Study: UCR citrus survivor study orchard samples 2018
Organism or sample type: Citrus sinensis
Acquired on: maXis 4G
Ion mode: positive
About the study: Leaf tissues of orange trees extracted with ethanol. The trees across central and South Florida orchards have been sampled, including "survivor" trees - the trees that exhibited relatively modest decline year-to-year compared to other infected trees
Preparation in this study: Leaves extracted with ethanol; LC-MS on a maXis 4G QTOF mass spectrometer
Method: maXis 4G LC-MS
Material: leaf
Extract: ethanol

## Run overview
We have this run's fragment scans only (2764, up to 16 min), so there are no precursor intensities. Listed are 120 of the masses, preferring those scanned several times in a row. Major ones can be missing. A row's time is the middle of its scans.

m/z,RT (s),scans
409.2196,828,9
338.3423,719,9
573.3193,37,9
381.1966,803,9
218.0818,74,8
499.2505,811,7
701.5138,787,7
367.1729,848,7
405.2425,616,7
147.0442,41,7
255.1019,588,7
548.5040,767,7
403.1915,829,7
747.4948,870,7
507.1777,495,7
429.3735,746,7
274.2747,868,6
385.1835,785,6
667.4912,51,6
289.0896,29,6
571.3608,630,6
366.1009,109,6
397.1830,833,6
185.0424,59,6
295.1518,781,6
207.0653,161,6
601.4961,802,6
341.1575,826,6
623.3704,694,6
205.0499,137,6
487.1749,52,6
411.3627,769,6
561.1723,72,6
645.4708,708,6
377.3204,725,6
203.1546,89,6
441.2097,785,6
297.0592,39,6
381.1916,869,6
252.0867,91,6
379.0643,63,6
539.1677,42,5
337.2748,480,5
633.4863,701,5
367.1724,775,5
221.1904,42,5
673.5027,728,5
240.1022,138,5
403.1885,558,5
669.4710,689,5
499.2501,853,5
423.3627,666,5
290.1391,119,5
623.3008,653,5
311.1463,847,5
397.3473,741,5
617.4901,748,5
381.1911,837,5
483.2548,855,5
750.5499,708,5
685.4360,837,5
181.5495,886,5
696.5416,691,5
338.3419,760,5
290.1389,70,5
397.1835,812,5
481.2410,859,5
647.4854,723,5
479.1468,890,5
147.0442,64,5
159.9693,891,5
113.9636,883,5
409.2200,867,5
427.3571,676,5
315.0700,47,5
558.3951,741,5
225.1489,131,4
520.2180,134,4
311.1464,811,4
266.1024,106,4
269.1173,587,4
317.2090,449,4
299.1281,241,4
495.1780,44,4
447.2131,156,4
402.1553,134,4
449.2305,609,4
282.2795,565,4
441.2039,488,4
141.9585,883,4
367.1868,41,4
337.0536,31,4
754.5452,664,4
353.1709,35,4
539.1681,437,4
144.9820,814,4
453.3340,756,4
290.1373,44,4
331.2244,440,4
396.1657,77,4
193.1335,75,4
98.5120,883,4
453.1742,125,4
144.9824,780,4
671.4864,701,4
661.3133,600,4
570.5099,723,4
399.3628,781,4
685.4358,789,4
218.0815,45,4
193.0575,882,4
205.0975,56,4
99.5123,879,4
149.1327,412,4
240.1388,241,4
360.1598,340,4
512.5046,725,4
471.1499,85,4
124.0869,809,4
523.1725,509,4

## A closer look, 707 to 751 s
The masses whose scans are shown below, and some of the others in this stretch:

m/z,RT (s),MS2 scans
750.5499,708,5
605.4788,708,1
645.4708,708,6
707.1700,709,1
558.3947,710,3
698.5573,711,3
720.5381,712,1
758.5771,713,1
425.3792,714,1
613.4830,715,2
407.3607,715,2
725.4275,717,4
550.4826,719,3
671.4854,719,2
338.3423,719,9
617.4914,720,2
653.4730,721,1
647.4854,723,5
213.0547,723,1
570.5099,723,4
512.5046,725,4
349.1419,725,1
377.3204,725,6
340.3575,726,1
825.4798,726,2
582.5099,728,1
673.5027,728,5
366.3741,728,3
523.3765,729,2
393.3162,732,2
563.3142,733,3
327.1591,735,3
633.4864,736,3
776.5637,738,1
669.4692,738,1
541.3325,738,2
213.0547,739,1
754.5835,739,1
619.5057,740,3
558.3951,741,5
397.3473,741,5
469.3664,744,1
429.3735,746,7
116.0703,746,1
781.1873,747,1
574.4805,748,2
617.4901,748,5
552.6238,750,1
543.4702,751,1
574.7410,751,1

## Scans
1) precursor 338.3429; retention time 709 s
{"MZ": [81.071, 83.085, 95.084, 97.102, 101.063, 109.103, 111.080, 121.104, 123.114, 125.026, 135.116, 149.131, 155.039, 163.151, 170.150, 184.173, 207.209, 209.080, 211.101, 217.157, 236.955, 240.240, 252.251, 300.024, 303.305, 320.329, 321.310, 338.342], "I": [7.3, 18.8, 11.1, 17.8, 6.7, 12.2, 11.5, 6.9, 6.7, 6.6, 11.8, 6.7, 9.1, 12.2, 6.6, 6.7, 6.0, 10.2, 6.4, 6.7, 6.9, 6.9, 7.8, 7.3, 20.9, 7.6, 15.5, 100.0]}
Ion formula C22H44NO+; adduct and structure open.

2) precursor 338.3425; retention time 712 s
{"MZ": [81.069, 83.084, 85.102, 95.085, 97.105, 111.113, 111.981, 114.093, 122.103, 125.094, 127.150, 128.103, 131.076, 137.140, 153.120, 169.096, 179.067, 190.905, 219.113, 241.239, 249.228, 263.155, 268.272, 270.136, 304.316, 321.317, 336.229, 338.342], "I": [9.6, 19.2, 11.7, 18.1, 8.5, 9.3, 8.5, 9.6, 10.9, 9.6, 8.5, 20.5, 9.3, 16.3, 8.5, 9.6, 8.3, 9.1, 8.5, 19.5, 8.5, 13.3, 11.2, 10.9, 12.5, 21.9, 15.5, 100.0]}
Ion formula C22H44NO+; adduct and structure open. A better scan would help confirm this.

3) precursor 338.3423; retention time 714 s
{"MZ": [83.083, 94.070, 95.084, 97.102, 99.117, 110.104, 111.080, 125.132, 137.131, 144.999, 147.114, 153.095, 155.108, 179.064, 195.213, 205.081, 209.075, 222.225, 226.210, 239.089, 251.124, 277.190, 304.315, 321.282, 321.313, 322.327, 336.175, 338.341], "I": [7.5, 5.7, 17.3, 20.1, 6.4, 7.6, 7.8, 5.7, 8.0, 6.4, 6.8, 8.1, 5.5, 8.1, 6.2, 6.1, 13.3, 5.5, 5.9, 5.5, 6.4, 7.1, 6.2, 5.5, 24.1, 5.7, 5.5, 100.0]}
Ion formula C22H44NO+; adduct and structure open.

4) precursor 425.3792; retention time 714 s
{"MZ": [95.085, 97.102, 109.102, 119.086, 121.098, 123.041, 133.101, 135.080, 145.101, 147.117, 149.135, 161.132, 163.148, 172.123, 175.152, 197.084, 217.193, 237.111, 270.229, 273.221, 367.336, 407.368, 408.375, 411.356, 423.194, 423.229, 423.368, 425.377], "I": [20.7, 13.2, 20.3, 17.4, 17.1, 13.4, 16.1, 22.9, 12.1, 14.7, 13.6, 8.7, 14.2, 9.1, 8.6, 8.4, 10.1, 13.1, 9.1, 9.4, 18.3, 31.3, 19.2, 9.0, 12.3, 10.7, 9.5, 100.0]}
Ion formula C30H49O+; adduct and structure open.

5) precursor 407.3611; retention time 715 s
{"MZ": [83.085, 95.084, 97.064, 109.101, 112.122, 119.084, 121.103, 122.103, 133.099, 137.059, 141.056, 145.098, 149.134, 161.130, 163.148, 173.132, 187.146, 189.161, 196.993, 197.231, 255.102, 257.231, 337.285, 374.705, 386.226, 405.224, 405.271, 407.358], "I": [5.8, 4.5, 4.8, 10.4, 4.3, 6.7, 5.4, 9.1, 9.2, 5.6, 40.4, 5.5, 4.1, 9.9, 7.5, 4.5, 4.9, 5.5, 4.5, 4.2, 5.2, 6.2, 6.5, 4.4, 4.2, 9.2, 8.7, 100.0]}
Fragments with one fitting formula: 173.132 C13H17+, 163.148 C12H19+, 109.101 C8H13+, 83.085 C6H11+. No formula scored well. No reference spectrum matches.

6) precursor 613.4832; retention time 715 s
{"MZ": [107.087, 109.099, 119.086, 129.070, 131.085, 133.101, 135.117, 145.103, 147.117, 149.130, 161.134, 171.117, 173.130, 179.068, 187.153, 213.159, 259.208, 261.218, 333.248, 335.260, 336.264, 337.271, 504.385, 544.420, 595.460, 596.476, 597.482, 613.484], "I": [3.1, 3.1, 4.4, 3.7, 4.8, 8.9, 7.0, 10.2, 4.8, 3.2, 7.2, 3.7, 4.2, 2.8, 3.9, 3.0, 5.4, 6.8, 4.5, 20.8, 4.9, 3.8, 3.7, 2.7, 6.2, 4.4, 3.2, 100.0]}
Ion formula probably C39H65O5+.

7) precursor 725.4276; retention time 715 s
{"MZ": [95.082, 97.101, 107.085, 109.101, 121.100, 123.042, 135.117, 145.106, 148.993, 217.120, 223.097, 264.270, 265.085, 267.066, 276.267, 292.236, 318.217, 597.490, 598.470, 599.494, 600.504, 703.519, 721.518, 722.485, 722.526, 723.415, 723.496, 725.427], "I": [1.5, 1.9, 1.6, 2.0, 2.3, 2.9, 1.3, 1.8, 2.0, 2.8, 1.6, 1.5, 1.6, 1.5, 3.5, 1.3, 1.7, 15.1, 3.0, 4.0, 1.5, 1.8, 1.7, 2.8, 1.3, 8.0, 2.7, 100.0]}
Ion formula probably C42H61O10+. A better scan would help confirm this.

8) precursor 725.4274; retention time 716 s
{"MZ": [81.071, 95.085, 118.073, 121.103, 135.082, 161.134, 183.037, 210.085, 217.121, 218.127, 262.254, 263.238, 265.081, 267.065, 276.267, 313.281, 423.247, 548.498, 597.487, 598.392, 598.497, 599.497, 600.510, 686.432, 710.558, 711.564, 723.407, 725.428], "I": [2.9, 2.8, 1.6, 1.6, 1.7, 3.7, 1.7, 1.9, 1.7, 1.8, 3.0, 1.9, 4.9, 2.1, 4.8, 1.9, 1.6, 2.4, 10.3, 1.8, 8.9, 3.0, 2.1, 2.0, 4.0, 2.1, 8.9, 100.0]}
Ion formula probably C42H61O10+. A better scan would help confirm this.

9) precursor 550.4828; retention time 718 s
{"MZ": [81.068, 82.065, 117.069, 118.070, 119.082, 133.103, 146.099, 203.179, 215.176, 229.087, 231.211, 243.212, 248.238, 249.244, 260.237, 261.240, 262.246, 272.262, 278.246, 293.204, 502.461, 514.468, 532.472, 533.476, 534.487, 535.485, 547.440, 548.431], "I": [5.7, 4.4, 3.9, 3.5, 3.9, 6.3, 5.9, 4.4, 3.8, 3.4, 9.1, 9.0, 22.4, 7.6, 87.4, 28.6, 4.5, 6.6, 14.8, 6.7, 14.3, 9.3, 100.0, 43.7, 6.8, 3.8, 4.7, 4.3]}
Probably Cer 34:3;O3, C34H63NO4, as [M+H]+. A better scan would help confirm this. Estimated probability 0.70.
Peak assignments:
82.065 C5H8N+
203.179 C15H23+
231.211 C17H27+
260.237 C18H30N+
278.246 C18H32NO+
502.461 C33H60NO2+ (loss of CH4O2)
532.472 C34H62NO3+ (loss of H2O)

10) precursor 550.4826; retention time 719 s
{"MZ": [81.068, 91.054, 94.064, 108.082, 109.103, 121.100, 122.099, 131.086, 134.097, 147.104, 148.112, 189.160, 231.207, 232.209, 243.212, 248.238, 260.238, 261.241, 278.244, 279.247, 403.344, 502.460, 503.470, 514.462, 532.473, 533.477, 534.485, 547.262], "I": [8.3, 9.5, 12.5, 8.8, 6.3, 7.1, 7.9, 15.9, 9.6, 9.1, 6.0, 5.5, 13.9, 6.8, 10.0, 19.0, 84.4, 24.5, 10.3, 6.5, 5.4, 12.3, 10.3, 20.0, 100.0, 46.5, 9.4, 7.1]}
C34H64NO4+; most likely C34H63NO4 as [M+H]+. No structure assigned. Estimated probability 0.97. Class: Fatty Acyls.
Peak assignments:
91.054 C7H7+
121.100 C9H13+
131.086 C10H11+
134.097 C9H12N+
148.112 C10H14N+
243.212 C18H27+
248.238 C17H30N+
260.238 C18H30N+
502.460 C33H60NO2+ (loss of CH4O2)
503.470 C33H61NO2+•
514.462 C34H60NO2+ (loss of 2 H2O)
532.473 C34H62NO3+ (loss of H2O)

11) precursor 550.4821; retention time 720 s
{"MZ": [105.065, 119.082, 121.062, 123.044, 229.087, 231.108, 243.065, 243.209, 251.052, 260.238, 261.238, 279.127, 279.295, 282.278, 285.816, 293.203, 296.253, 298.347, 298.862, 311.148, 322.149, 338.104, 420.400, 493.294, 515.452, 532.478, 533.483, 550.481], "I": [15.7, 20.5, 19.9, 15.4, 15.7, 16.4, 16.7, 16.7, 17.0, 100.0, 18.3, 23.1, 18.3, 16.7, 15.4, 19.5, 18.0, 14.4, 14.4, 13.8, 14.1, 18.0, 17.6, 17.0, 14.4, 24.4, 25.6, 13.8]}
Ion formula probably C34H64NO4+.

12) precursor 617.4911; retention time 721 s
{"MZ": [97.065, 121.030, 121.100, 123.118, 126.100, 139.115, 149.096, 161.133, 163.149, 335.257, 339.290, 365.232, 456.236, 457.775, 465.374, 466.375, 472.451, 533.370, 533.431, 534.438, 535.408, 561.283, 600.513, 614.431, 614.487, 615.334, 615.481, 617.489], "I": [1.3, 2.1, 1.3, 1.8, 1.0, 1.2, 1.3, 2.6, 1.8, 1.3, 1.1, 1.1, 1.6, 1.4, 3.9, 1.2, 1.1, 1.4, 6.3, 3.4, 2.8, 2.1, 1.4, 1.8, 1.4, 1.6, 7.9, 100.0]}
Fragments with one fitting formula: 161.133 C12H17+, 149.096 C10H13O+, 97.065 C6H9O+. No formula scored well. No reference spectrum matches.

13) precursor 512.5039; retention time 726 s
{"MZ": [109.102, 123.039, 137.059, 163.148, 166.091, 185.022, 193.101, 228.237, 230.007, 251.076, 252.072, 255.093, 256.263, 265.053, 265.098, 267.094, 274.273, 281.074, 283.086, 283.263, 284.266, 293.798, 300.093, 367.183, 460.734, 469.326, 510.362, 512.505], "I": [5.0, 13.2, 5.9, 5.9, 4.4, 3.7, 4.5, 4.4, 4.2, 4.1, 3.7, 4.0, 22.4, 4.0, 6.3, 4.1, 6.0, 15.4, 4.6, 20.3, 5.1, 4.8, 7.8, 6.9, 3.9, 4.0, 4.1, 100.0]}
Ion formula probably C32H66NO3+.

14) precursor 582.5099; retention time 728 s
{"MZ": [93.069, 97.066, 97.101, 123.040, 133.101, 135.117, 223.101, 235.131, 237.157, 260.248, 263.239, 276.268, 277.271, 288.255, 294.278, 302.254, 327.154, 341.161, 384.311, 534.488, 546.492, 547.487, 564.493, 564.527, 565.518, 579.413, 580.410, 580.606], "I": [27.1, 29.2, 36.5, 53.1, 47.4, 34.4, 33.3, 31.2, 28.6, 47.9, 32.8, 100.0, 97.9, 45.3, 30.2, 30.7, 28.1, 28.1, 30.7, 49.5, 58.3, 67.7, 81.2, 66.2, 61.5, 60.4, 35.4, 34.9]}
Ion formula probably C35H68NO5+.

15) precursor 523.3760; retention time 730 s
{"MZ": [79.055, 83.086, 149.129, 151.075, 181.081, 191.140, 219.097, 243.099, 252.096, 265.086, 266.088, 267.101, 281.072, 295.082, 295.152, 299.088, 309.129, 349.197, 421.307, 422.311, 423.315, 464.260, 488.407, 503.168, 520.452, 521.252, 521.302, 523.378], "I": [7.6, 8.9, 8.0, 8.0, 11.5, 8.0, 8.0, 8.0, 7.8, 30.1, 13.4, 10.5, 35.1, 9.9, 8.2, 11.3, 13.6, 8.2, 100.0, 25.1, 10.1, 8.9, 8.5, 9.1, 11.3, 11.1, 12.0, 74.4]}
Ion formula probably C32H52NaO4+.

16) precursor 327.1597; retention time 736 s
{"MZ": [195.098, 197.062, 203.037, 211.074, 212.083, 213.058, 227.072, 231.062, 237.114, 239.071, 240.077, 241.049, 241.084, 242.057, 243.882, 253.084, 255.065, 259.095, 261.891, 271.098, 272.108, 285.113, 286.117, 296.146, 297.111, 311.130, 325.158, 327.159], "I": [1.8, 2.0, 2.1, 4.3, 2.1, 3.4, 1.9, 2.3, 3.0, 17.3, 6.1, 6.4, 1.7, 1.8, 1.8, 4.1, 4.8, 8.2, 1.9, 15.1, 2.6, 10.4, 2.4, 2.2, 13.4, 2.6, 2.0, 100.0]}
C20H23O4+; most likely C20H22O4 as [M+H]+. No structure assigned. Estimated probability 0.94.
Peak assignments:
211.074 C14H11O2+
212.083 C14H12O2+•
239.071 C15H11O3+ (loss of C5H12O)
241.049 C14H9O4+ (loss of C6H14)
242.057 C14H10O4+•
255.065 C15H11O4+ (loss of C5H12)
259.095 C15H15O4+ (loss of C5H8)
285.113 C17H17O4+ (loss of C3H6)
297.111 C18H17O4+ (loss of C2H6)
327.159 precursor
Structure candidates for C20H22O4 [M+H]+, most likely first:
Dentatin, C=CC(C)(C)c1c2c(c(OC)c3ccc(=O)oc13)C=CC(C)(C)O2: 0.29
C=CC(C)(C)c1c(OC)c2c(c3ccc(=O)oc13)OC(C)(C)C=C2: 0.17
not listed: 0.54

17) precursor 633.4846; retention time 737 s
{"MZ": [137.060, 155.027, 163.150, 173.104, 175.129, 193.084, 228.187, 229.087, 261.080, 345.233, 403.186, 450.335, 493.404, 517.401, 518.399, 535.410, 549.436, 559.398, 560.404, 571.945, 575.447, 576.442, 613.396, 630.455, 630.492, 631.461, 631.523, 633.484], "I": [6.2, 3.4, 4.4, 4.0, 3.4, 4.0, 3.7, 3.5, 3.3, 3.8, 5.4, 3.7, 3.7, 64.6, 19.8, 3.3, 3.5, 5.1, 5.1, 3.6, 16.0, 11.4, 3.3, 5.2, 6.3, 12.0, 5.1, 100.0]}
Tentative formulas, best first: C37H65N2O6+, score 0.13. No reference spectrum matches.

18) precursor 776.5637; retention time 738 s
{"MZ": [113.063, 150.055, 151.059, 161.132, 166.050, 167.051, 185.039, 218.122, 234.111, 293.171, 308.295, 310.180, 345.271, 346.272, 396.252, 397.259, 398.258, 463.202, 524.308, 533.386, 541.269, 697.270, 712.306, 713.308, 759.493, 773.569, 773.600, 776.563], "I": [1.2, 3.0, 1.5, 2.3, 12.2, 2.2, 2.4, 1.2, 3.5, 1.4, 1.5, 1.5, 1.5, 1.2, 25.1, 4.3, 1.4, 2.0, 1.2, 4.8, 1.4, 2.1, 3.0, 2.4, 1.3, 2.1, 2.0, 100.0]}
Tentatively the lipid HexCer 37:3;O3 (C43H79NO9, [M+Na]+). Another ion of the same compound would help confirm this. Estimated probability 0.67.
Peak assignments:
150.055 C8H8NO2+
161.132 C12H17+
166.050 C8H8NO3+
234.111 C13H16NO3+
308.295 C20H38NO+
310.180 C20H24NO2+
397.259 C22H37O6+
776.563 precursor

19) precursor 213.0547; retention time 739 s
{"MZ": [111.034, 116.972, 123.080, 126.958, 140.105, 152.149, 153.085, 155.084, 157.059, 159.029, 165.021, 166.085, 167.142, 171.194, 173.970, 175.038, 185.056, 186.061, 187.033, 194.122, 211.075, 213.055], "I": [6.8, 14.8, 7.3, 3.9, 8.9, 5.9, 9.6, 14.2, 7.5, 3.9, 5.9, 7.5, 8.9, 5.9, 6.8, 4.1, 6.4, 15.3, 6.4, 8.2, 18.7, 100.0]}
Ion formula probably C13H9O3+. A better scan would help confirm this.

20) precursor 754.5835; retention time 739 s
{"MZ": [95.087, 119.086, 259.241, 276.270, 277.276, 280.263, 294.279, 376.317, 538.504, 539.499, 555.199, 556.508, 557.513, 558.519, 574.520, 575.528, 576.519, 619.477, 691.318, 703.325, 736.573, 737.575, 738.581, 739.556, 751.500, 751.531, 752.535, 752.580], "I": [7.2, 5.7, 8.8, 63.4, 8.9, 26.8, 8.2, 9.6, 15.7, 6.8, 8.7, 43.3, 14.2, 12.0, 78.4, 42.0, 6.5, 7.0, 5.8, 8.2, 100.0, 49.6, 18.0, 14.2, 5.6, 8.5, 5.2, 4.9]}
Elutes with scan 18, and the two masses fit one molecule, C43H79NO9, as [M+Na]+ there and [M+H]+ here. The ion is then C43H80NO9+.
Peak assignments:
119.086 C9H11+
259.241 C19H31+
280.263 C18H34NO+
294.279 C19H36NO+
556.508 C37H66NO2+
574.520 C37H68NO3+
575.528 C37H69NO3+•
576.519 C33H70NO6+
619.477 C34H67O9+
736.573 C43H78NO8+ (loss of H2O)
739.556 C42H77NO9+•

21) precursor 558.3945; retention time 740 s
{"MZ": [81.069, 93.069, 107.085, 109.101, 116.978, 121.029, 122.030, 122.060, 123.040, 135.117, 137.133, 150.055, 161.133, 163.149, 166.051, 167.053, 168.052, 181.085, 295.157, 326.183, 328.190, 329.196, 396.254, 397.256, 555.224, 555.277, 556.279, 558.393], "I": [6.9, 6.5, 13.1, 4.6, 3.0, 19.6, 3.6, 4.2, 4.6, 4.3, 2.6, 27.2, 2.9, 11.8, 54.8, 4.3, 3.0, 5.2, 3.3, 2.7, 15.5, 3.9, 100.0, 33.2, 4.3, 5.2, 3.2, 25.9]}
Fragments with one fitting formula: 163.149 C12H19+, 107.085 C8H11+, 93.069 C7H9+, 81.069 C6H9+. No formula scored well. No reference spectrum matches.

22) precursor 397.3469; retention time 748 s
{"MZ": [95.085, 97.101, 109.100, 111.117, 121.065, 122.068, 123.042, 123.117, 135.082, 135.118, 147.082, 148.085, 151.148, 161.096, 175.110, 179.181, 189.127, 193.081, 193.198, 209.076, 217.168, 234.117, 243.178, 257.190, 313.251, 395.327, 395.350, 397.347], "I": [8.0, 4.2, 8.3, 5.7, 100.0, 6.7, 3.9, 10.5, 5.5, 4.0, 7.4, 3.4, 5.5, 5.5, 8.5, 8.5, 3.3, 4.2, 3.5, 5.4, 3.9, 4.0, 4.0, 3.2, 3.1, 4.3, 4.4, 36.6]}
Ion formula probably C28H45O+. A better scan would help confirm this. Estimated probability 0.82.
Peak assignments:
95.085 C7H11+
97.101 C7H13+
111.117 C8H15+
121.065 C8H9O+
123.117 C9H15+
151.148 C11H19+
161.096 C11H13O+
397.347 precursor
Structure candidates for C28H44O [M+H]+, most likely first:
C=C(C)C(C)CCC(C)C1CCC2C3CCC4=CC(=O)CCC4(C)C3CCC12C: 0.08
C=CC(C)CCCC(C)C1CCC2C3CCC4=CC(=O)CCC4(C)C3CCC12C: 0.08
CC(C)C(C)C=CC(C)C1CCC2C3CCC4=CC(=O)CCC4(C)C3CCC12C: 0.07
CC(C)=C(C)CCC(C)C1CCC2C3CCC4=CC(=O)CCC4(C)C3CCC12C: 0.04
Ergosta-4,24(28)-dien-3-one, C=C(CCC(C)C1CCC2C3CCC4=CC(=O)CCC4(C)C3CCC12C)C(C)C: 0.03
not listed: 0.70

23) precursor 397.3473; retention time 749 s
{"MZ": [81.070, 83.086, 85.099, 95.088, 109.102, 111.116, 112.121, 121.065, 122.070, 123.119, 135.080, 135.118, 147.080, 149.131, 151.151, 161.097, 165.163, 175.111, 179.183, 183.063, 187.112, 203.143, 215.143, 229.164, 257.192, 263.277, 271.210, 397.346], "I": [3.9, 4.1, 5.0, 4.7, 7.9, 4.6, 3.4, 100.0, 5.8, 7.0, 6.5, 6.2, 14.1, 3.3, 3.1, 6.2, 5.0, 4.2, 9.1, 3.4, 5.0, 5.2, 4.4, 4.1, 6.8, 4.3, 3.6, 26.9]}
Ion formula C28H45O+; adduct and structure open. Estimated probability 0.99.
Peak assignments:
83.086 C6H11+
121.065 C8H9O+
135.080 C9H11O+
135.118 C10H15+
147.080 C10H11O+
161.097 C11H13O+
165.163 C12H21+
175.111 C12H15O+
187.112 C13H15O+
203.143 C14H19O+
215.143 C15H19O+
397.346 precursor
Structure candidates for C28H44O [M+H]+, most likely first:
CCC(CCC(C)C1CCC2C1CCC1C2CCC2=CC(=O)C=CC21C)C(C)C: 0.09
CC(C)C(C)CCC(C)C1CCC2C3CCC4=CC(=O)C=CC4(C)C3CCC12C (in silico): 0.09
not listed: 0.82

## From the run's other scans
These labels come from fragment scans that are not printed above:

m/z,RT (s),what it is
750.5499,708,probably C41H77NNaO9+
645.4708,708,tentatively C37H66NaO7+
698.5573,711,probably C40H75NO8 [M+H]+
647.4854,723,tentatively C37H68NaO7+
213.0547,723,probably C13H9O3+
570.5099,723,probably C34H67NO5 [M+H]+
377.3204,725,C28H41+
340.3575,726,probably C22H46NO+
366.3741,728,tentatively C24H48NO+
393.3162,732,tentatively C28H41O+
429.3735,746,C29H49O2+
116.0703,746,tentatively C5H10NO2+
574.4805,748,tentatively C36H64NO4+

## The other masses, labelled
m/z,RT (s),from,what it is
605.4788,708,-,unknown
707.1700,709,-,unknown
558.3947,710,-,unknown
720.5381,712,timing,probably [M+Na]+ of the molecule that gives 698.5573 (C40H75NO8)
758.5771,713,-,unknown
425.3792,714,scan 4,probably C30H49O+
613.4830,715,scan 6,tentatively C39H65O5+
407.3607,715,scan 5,unknown
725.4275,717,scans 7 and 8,tentatively C42H61O10+
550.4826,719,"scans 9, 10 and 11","likely Cer 34:3;O3, C34H63NO4 [M+H]+"
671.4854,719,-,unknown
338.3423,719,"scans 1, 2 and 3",probably C22H44NO+
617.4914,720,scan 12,unknown
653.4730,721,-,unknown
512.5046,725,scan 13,tentatively C32H66NO3+
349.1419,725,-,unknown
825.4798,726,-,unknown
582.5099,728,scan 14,tentatively C35H68NO5+
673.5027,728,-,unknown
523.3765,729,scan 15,tentatively C32H52NaO4+
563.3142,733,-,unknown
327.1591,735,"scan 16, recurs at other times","probably C20H22O4 [M+H]+ (perhaps background, or a peak's tail)"
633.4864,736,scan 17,unknown
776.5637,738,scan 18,"tentatively HexCer 37:3;O3, C43H79NO9 [M+Na]+"
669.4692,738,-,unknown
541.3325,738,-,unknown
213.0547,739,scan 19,tentatively C13H9O3+
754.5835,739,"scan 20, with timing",probably [M+H]+ of the molecule that gives 776.5637 (tentatively HexCer 37:3;O3)
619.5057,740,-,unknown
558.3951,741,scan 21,unknown
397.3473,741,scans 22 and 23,tentatively C28H45O+
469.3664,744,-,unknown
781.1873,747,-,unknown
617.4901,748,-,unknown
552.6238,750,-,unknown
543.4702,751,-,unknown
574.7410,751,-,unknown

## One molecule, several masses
- At 711 s, 2 masses probably come from one molecule, C40H75NO8: 698.5573 [M+H]+ and 720.5381 [M+Na]+.
- At 738 s, 2 masses probably come from one molecule, tentatively HexCer 37:3;O3 (C43H79NO9): 776.5637 [M+Na]+ and 754.5835 [M+H]+.